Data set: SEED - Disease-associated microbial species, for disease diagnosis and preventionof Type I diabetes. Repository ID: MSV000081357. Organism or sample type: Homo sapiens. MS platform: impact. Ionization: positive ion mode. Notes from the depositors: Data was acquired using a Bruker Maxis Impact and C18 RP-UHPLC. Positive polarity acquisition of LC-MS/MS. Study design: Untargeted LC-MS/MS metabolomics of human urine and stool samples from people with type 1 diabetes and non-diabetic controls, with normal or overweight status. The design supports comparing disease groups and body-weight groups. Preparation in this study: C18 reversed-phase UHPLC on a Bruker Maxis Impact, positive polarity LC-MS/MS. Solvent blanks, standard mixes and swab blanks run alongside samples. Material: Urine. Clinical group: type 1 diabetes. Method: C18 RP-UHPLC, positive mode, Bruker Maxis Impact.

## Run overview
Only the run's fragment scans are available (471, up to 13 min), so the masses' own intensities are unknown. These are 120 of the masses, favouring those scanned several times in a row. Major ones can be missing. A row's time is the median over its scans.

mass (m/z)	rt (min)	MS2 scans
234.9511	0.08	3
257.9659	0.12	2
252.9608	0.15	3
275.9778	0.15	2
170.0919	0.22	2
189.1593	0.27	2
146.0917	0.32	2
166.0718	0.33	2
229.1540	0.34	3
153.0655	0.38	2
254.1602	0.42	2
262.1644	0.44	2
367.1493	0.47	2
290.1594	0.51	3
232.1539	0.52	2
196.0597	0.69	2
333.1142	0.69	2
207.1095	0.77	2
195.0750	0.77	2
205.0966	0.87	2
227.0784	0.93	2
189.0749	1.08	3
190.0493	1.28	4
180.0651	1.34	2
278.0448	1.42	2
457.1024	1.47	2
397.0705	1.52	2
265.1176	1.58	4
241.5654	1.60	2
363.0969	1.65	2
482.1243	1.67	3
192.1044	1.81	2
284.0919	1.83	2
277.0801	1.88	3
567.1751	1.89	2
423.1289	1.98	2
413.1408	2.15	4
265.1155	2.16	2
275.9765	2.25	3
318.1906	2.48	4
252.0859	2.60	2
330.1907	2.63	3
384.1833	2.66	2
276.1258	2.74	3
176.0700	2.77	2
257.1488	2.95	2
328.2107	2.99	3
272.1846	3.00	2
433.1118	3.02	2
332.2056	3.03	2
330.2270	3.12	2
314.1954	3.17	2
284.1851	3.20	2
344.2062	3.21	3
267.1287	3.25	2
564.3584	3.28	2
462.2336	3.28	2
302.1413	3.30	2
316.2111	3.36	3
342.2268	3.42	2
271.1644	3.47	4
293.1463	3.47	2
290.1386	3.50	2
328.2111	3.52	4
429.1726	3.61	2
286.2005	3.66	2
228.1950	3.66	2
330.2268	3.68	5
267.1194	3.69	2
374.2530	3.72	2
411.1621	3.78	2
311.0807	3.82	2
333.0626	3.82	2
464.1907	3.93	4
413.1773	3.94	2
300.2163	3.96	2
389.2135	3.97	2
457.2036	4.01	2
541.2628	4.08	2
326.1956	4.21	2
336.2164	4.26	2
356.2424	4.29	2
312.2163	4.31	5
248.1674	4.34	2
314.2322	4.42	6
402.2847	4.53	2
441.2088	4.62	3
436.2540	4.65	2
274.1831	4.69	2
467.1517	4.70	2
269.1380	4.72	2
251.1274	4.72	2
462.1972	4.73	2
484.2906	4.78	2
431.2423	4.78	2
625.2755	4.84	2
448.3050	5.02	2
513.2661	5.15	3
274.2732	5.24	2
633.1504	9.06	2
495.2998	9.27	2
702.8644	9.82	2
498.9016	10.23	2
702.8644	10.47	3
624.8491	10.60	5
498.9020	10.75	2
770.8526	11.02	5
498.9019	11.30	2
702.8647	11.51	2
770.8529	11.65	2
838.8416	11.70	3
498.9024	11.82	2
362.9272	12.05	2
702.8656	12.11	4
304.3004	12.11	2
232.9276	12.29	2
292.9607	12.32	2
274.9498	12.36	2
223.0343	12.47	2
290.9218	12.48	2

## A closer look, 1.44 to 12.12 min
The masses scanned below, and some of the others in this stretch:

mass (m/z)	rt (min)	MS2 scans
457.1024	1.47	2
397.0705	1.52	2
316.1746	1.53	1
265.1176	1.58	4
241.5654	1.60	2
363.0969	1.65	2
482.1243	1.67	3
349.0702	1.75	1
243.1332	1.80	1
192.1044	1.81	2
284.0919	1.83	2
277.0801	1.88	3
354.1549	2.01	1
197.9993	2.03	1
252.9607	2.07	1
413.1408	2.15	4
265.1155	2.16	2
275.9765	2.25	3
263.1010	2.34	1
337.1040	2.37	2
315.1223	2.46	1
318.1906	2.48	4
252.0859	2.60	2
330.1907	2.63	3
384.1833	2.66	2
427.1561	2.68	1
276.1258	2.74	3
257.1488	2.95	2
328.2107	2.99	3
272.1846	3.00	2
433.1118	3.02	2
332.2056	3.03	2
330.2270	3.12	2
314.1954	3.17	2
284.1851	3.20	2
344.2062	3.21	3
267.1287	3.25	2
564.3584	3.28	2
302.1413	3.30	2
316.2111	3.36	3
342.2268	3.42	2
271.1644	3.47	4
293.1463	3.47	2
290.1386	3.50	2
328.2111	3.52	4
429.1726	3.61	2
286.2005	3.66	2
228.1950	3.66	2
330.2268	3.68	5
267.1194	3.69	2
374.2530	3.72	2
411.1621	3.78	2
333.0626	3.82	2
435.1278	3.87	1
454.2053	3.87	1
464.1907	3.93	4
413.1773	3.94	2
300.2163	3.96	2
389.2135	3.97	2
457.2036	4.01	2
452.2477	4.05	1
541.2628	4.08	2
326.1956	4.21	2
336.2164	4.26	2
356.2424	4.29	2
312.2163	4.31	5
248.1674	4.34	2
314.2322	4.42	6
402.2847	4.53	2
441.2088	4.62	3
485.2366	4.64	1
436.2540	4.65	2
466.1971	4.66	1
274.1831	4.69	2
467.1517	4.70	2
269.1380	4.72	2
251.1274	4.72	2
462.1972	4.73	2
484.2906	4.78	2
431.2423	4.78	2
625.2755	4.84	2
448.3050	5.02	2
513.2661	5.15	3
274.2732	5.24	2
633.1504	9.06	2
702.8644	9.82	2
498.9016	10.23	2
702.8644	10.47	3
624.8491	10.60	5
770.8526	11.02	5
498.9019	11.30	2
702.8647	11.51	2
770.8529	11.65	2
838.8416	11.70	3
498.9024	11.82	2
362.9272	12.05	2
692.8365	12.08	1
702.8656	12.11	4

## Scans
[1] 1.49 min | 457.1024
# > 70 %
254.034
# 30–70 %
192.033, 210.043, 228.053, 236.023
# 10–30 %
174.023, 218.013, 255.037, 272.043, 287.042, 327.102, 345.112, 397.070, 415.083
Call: Formula candidates: C17H21N4O9S+ 0.09. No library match.

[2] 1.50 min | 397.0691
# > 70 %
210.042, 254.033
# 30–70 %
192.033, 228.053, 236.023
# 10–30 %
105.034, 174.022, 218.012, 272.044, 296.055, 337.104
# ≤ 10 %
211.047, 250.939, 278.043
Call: Formula candidates: C16H17N2O8S+ 0.13. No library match.

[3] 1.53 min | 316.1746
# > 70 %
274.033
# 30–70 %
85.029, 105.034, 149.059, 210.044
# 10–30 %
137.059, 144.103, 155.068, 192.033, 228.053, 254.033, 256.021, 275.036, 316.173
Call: The ion is C15H26NO6+. A better scan would help confirm this. Much of the strong signal is not assigned to this ion.

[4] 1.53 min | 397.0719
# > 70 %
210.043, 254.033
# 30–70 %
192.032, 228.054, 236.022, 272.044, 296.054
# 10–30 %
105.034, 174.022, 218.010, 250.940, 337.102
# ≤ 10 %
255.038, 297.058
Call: Formula candidates: C16H17N2O8S+ 0.11. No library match.

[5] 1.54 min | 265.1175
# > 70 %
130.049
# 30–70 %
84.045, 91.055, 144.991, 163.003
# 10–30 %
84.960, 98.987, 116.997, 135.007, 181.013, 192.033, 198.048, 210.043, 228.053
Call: Tentatively Phenylacetylglutamine, NC(=O)CCC(NC(=O)Cc1ccccc1)C(=O)O (C13H16N2O4, [M+H]+). (p = 0.56). Class: Carboxylic acids and derivatives.
Chance of each structure for C13H16N2O4 [M+H]+:
- 56% Phenylacetylglutamine, NC(=O)CCC(NC(=O)Cc1ccccc1)C(=O)O
- 44% none of these

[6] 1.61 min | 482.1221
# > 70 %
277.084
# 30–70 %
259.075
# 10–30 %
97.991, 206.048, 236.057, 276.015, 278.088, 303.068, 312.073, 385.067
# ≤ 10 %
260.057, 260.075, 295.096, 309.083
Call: Formula candidates: C21H25NO10P+ 0.35. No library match.

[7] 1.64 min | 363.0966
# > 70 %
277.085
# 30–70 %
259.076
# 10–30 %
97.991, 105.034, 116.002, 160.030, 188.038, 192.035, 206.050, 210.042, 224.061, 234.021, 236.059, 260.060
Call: Best ion formula, uncertain: C18H16N2NaO5+. This ion alone may not settle the call. (p = 0.55)

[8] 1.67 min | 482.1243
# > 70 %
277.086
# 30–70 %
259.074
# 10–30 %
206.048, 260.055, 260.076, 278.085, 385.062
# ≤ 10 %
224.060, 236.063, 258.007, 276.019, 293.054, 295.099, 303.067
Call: Formula candidates: C23H25NNaO7S+ 0.08. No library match.

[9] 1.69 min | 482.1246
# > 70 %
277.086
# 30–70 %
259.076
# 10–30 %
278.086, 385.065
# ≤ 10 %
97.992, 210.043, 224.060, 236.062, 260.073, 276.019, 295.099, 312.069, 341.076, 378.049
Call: Formula candidates: C21H25NO10P+ 0.18. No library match.

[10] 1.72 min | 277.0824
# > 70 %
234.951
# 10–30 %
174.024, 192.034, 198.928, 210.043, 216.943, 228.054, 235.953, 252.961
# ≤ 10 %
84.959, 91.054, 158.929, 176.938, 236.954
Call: Reads as inorganic or metal-containing ion. A better scan would help confirm this. (p = 0.65)

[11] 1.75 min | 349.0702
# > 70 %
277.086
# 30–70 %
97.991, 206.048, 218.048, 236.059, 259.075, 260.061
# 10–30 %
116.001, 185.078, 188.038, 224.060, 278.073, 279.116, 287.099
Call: Formula candidates: C12H17N2O8S+ 0.17. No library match.

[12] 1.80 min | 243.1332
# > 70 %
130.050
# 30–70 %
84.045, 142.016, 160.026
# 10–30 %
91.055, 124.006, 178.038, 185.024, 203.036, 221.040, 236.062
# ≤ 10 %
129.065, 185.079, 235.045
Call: Best ion formula, uncertain: C11H19N2O4+. A better scan would help confirm this. (p = 0.73)

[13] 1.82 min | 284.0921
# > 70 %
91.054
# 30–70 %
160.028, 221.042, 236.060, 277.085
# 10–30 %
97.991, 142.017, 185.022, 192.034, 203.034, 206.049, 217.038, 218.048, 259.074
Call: Small ions: 91.054 C7H7+. Possible markers: 91.054 (benzyl or tropylium). No formula scored well. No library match.

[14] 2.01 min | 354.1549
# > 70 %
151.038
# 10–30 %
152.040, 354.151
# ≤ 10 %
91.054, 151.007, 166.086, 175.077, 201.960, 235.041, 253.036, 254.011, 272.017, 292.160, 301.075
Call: Best ion formula, uncertain: C17H24NO7+. (p = 0.88)

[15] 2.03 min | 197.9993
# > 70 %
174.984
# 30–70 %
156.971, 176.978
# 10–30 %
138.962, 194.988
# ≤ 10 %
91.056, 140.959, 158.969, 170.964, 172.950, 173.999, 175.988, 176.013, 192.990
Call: Reads as inorganic or metal-containing ion. (p = 0.80)

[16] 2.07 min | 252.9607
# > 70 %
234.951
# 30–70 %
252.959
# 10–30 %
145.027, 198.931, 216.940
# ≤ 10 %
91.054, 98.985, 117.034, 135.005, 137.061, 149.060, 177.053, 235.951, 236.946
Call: Reads as inorganic or metal-containing ion. (p = 0.80)

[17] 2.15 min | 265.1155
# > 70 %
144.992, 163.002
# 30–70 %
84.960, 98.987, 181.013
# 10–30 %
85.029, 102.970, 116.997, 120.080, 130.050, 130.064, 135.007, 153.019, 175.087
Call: Best ion formula, uncertain: C13H17N2O4+. Much of the strong signal is not assigned to this ion.

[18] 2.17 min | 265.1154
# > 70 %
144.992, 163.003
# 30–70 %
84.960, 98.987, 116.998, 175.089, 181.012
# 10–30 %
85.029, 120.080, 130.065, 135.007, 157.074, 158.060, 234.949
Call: [M+H]+ of C13H16N2O4, probably Phenylacetylglutamine, NC(=O)CCC(NC(=O)Cc1ccccc1)C(=O)O. Much of the strong signal is not assigned to this ion.

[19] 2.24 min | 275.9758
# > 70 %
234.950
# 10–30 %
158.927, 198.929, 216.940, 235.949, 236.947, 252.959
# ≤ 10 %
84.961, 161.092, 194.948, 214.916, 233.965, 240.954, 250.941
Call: Reads as inorganic or metal-containing ion. (p = 0.80)

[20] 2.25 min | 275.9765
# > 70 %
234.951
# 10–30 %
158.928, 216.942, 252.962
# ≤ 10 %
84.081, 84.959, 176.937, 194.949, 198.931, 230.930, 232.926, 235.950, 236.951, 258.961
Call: Reads as inorganic or metal-containing ion. (p = 0.80)

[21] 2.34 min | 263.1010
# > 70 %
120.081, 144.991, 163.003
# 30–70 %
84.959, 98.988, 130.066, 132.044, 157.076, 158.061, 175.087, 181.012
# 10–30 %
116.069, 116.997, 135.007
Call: Likely formula C13H14N2O4 ([M+H]+, ion C13H15N2O4+). (p = 0.96)

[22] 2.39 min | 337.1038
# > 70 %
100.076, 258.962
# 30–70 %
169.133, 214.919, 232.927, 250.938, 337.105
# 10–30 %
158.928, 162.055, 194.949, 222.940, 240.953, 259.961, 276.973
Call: Best ion formula, uncertain: C18H18NaO5+. This ion alone may not settle the call. Much of the strong signal is not assigned to this ion.

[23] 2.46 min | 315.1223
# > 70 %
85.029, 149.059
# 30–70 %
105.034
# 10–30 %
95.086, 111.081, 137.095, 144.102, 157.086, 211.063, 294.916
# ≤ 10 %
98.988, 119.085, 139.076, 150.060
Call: [M+H]+ of C18H18O5, probably Diethylene glycol dibenzoate, O=C(OCCOCCOC(=O)c1ccccc1)c1ccccc1. A better scan would help confirm this. (p = 0.76).
Chance of each structure for C18H18O5 [M+H]+:
- 76% Diethylene glycol dibenzoate, O=C(OCCOCCOC(=O)c1ccccc1)c1ccccc1
- 24% none of these

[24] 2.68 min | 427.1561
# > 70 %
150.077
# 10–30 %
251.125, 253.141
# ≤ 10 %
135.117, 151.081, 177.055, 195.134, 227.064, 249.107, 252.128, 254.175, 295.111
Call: Precursor loses C6H8O6 to 251.125. Likely formula C16H22N6O8 ([M+H]+, ion C16H23N6O8+). (p = 0.81). Class: Purine nucleosides.
Chance of each structure for C16H22N6O8 [M+H]+:
- 51% CC(O)C(NC(=O)N(C)c1ncnc2c1ncn2C1OC(CO)C(O)C1O)C(=O)O
- 3% CN(C(=O)NC1OCC(O)C1O)c1ncnc2c1ncn2C1OC(CO)C(O)C1O
- 46% none of these

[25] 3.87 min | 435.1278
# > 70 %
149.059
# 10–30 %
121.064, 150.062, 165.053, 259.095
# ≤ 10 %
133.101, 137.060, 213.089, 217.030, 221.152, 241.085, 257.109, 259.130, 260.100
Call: Precursor loses C6H8O6 to 259.095. Likely formula C21H22O10 ([M+H]+, ion C21H23O10+). (p = 0.85).
Chance of each structure for C21H22O10 [M+H]+:
- 33% CC(C(=O)c1ccc(OC2OC(C(=O)O)C(O)C(O)C2O)cc1O)c1ccc(O)cc1
- 67% none of these

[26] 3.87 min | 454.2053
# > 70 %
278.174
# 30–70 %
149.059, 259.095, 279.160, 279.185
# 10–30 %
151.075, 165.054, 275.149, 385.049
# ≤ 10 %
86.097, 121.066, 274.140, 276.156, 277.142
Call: Precursor loses C6H8O6 to 278.174. Likely formula C22H31NO9 ([M+H]+, ion C22H32NO9+). (p = 0.91). Class: Organooxygen compounds. A better scan would help confirm this.
Chance of each structure for C22H31NO9 [M+H]+:
- 11% O=C(O)C1OC(Oc2cc(CCCCC(=O)N3CCCCC3)ccc2O)C(O)C(O)C1O (in silico)
- 9% O=C(O)C1OC(Oc2ccc(CCCCC(=O)N3CCCCC3)cc2O)C(O)C(O)C1O (in silico)
- 80% none of these

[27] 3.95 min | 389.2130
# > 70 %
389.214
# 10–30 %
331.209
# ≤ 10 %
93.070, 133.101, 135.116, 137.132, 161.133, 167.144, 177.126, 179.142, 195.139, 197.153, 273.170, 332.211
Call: Formula candidates: C23H33O3S+ 0.12; C19H33O8+ 0.10. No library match.

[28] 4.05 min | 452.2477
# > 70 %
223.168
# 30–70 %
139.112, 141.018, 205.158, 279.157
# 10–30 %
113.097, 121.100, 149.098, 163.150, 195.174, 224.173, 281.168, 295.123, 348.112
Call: Likely formula C20H34O10 ([M+NH4]+, ion C20H38NO10+). (p = 0.89)

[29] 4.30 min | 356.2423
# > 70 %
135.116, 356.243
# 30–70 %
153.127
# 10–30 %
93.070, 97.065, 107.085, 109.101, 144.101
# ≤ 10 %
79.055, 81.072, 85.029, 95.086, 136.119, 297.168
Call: Likely formula C19H33NO5 ([M+H]+, ion C19H34NO5+). (p = 0.71)

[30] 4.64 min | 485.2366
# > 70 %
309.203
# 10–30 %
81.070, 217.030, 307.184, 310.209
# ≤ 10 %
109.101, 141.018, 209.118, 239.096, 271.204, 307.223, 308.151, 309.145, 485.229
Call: Precursor loses C6H8O6 to 309.203. Likely formula C22H38O10 ([M+Na]+, ion C22H38NaO10+). (p = 0.84)

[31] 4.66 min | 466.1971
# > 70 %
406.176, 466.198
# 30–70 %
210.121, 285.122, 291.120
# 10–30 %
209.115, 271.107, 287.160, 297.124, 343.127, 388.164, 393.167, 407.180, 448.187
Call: Precursor loses H2O to 448.187, C2H4O2 to 406.176. Best ion formula, uncertain: C25H28N3O6+. (p = 0.51).
Chance of each structure for C25H27N3O6 [M+H]+:
- 22% Uroerythrin, C=CC1=C(C)C(=O)N=C1C=c1[nH]c(=Cc2[nH]c(O)c(C)c2CCC(=O)O)c(CCC(=O)O)c1C
- 5% C=CC1=C(C)C(=O)NC1=Cc1[nH]c(C=C2NC(=O)C(C)=C2CCC(=O)O)c(CCC(=O)O)c1C
- 5% C=CC1=C(C)C(C=c2[nH]c(=Cc3[nH]c(O)c(C)c3CCC(=O)O)c(CCC(=O)O)c2C)=NC1=O
- 4% C=CC1=C(C)C(=Cc2[nH]c(C=C3NC(=O)C(C)=C3CCC(=O)O)c(CCC(=O)O)c2C)NC1=O
- 64% none of these

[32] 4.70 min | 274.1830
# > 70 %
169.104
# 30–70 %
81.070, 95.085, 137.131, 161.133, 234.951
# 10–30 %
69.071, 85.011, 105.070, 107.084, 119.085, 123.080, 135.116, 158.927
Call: Best ion formula, uncertain: C14H28NO2S+. A better scan would help confirm this. (p = 0.75)

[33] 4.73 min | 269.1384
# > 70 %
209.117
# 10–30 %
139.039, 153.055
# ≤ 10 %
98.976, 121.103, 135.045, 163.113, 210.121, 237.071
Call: Precursor loses C2H4O2 to 209.117. Tentatively CCCCCc1oc(CCC(=O)O)c(C(=O)O)c1C (C14H20O5, [M+H]+). (p = 0.61).
Chance of each structure for C14H20O5 [M+H]+:
- 61% CCCCCc1oc(CCC(=O)O)c(C(=O)O)c1C
- 39% none of these

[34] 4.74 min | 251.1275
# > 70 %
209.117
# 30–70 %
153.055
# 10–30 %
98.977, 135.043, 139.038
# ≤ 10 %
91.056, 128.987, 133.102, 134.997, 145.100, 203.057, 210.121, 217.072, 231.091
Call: Elutes with scan 33, and the two masses fit one molecule, C14H20O5, as [M+H]+ there and [M+H-H2O]+ here. The ion is then C14H19O4+.

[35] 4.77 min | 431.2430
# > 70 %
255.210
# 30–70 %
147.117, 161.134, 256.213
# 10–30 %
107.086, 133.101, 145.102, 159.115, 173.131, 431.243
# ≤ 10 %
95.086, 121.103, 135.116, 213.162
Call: Precursor loses C6H8O6 to 255.210. Likely Androsterone glucuronide, CC12CCC3C(CCC4CC(OC5OC(C(=O)O)C(O)C(O)C5O)CCC43C)C1CCC2=O or a close isomer (C25H38O8, [M+H-2H2O]+). (p = 0.81) Class: Steroids and steroid derivatives.

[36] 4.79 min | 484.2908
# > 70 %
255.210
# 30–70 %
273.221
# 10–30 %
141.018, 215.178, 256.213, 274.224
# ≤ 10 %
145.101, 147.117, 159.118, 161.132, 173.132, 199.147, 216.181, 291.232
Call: Comes out with scan 35, and the two masses fit one molecule, C25H38O8, as [M+H-2H2O]+ there and [M+NH4]+ here. Likely Androsterone glucuronide, CC12CCC3C(CCC4CC(OC5OC(C(=O)O)C(O)C(O)C5O)CCC43C)C1CCC2=O or a close isomer (C25H38O8, [M+NH4]+). (p = 0.75) Class: Steroids and steroid derivatives.

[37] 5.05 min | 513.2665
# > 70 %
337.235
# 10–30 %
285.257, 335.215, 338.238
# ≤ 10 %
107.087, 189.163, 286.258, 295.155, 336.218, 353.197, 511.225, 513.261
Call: Precursor loses C6H8O6 to 337.235. Best ion formula, uncertain: C24H42NaO10+. (p = 0.68).
Chance of each structure for C24H42O10 [M+Na]+:
- 12% 9-Hydroxy-10-O-glucuronoside-12Z-octadecenoate, CCCCCC=CCC(OC1OC(C(=O)O)C(O)C(O)C1O)C(O)CCCCCCCC(=O)O
- 9% 10-Hydroxy-octadec-12Z-enoate-9-glucuronide, CCCCCC=CCC(O)C(CCCCCCCC(=O)O)OC1OC(C(=O)O)C(O)C(O)C1O
- 6% 12-O-Glucuronoside-13-hydroxyoctadec-9Z-enoate, CCCCCC(OC1OC(C(=O)O)C(O)C(O)C1O)C(O)CC=CCCCCCCCC(=O)O
- 5% 12-Hydroxy-13-O-glucuronoside-octadec-9Z-enoate, CCCCCC(O)C(CC=CCCCCCCCC(=O)O)OC1OC(C(=O)O)C(O)C(O)C1O
- 68% none of these

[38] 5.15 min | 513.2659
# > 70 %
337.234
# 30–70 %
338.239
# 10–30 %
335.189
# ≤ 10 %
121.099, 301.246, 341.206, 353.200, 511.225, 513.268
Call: Precursor loses C6H8O6 to 337.234. Best ion formula, uncertain: C24H42NaO10+. A better scan would help confirm this. (p = 0.73).
Chance of each structure for C24H42O10 [M+Na]+:
- 6% 10-Hydroxy-octadec-12Z-enoate-9-glucuronide, CCCCCC=CCC(O)C(CCCCCCCC(=O)O)OC1OC(C(=O)O)C(O)C(O)C1O
- 4% 9-Hydroxy-10-O-glucuronoside-12Z-octadecenoate, CCCCCC=CCC(OC1OC(C(=O)O)C(O)C(O)C1O)C(O)CCCCCCCC(=O)O
- 4% 12-Hydroxy-13-O-glucuronoside-octadec-9Z-enoate, CCCCCC(O)C(CC=CCCCCCCCC(=O)O)OC1OC(C(=O)O)C(O)C(O)C1O
- 4% 12-O-Glucuronoside-13-hydroxyoctadec-9Z-enoate, CCCCCC(OC1OC(C(=O)O)C(O)C(O)C1O)C(O)CC=CCCCCCCCC(=O)O
- 82% none of these

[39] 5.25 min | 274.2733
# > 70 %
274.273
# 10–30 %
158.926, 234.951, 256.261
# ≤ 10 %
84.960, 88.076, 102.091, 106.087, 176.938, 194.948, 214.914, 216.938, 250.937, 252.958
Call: Precursor loses H2O to 256.261. The ion is C16H36NO2+.

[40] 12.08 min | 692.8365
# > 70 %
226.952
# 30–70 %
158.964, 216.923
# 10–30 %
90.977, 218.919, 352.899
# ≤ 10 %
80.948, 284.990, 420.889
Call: Reads as inorganic or metal-containing ion. (p = 0.80)

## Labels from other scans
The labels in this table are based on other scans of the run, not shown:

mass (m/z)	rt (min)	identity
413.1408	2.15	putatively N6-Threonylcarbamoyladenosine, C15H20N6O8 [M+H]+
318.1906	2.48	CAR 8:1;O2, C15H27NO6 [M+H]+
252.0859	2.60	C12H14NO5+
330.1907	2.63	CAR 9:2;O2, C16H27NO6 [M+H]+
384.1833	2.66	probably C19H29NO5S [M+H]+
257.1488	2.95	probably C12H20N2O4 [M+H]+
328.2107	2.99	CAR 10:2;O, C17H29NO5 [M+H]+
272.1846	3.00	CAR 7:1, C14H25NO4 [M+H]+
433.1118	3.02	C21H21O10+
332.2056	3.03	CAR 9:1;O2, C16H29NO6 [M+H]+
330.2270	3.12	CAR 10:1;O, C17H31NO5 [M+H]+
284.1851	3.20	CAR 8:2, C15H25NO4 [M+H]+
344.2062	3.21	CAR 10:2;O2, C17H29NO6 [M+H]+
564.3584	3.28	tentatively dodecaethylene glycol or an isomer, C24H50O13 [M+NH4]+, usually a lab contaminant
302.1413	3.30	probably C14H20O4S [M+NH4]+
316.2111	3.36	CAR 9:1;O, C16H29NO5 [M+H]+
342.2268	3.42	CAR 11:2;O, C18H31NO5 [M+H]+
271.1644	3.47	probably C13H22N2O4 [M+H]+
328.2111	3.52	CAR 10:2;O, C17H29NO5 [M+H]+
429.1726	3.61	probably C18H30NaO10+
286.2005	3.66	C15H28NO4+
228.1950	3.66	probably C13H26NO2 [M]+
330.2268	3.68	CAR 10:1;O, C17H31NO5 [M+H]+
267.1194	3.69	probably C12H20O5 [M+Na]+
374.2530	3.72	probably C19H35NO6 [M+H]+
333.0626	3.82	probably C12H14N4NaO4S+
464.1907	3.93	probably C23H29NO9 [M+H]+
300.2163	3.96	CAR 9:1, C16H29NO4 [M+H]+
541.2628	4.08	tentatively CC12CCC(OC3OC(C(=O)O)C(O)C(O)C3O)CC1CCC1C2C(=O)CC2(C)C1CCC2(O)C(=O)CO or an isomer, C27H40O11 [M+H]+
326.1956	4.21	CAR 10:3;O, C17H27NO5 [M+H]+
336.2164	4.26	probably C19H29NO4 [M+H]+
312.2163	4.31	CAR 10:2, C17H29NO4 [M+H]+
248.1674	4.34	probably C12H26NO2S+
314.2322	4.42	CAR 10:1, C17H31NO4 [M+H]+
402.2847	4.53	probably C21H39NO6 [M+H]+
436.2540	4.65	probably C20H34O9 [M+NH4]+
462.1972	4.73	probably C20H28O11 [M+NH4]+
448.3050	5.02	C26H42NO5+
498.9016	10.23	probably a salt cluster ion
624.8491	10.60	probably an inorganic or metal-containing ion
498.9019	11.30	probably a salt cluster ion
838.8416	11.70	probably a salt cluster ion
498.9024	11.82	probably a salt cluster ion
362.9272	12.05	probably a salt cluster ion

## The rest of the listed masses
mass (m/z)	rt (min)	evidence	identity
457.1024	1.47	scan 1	unlabelled
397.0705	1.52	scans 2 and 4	unlabelled
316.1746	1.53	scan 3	probably C15H26NO6+ (the spectrum may be mixed)
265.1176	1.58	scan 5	tentatively Phenylacetylglutamine, C13H16N2O4 [M+H]+
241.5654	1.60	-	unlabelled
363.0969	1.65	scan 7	tentatively C18H16N2NaO5+
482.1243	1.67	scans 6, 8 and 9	unlabelled
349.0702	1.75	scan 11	unlabelled
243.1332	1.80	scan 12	tentatively C11H19N2O4+
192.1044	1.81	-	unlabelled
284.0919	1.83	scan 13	unlabelled
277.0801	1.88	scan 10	probably an inorganic or metal-containing ion
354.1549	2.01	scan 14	tentatively C17H24NO7+
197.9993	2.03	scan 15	probably an inorganic or metal-containing ion
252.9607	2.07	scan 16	probably an inorganic or metal-containing ion
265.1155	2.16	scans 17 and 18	likely Phenylacetylglutamine, C13H16N2O4 [M+H]+ (the spectrum may be mixed)
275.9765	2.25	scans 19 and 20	probably an inorganic or metal-containing ion
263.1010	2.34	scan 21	probably C13H14N2O4 [M+H]+
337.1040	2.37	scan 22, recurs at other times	tentatively C18H18NaO5+ (the spectrum may be mixed) (perhaps background, or a peak's tail)
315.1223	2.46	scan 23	likely Diethylene glycol dibenzoate, C18H18O5 [M+H]+, usually a lab contaminant
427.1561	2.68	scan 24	probably C16H22N6O8 [M+H]+
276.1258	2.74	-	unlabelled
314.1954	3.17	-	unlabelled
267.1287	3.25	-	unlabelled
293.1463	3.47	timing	probably [M+Na]+ of the molecule that gives 271.1644 (C13H22N2O4)
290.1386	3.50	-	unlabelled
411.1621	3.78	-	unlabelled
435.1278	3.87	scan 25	probably C21H22O10 [M+H]+
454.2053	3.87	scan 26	probably C22H31NO9 [M+H]+
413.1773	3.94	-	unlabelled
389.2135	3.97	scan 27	unlabelled
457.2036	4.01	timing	probably [M+Na]+ of the molecule that gives 452.2477 (C20H34O10)
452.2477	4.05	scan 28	probably C20H34O10 [M+NH4]+
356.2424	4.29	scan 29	probably C19H33NO5 [M+H]+
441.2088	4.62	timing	probably [M+Na]+ of the molecule that gives 436.2540 (C20H34O9)
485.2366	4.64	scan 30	probably C22H38O10 [M+Na]+
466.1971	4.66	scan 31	tentatively C25H28N3O6+
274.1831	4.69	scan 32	tentatively C14H28NO2S+
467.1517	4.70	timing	probably [M+Na]+ of the molecule that gives 462.1972 (C20H28O11)
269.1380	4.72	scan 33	tentatively CCCCCc1oc(CCC(=O)O)c(C(=O)O)c1C, C14H20O5 [M+H]+
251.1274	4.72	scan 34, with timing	probably [M+H-H2O]+ of the molecule that gives 269.1380 (tentatively CCCCCc1oc(CCC(=O)O)c(C(=O)O)c1C)
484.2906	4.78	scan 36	likely Androsterone glucuronide or an isomer, C25H38O8 [M+NH4]+
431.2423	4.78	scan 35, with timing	probably [M+H-2H2O]+ of the molecule that gives 484.2906 (likely Androsterone glucuronide or an isomer)
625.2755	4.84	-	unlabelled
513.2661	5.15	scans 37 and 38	tentatively C24H42NaO10+
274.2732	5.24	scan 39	probably C16H36NO2+
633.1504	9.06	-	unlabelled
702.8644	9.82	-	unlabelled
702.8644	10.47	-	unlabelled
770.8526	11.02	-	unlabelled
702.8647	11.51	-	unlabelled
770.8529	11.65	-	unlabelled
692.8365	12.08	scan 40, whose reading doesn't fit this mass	unlabelled
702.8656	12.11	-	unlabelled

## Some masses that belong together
- At 3.47 min, 2 masses probably come from one molecule, C13H22N2O4: 271.1644 [M+H]+ and 293.1463 [M+Na]+.
- At 4.05 min, 2 masses probably come from one molecule, C20H34O10: 452.2477 [M+NH4]+ and 457.2036 [M+Na]+.
- At 4.65 min, 2 masses probably come from one molecule, C20H34O9: 436.2540 [M+NH4]+ and 441.2088 [M+Na]+.
- At 4.72 min, 2 masses probably come from one molecule, tentatively CCCCCc1oc(CCC(=O)O)c(C(=O)O)c1C (C14H20O5): 269.1380 [M+H]+ and 251.1274 [M+H-H2O]+.
- At 4.73 min, 2 masses probably come from one molecule, C20H28O11: 462.1972 [M+NH4]+ and 467.1517 [M+Na]+.
- At 4.78 min, 2 masses probably come from one molecule, likely Androsterone glucuronide or an isomer (C25H38O8): 484.2906 [M+NH4]+ and 431.2423 [M+H-2H2O]+.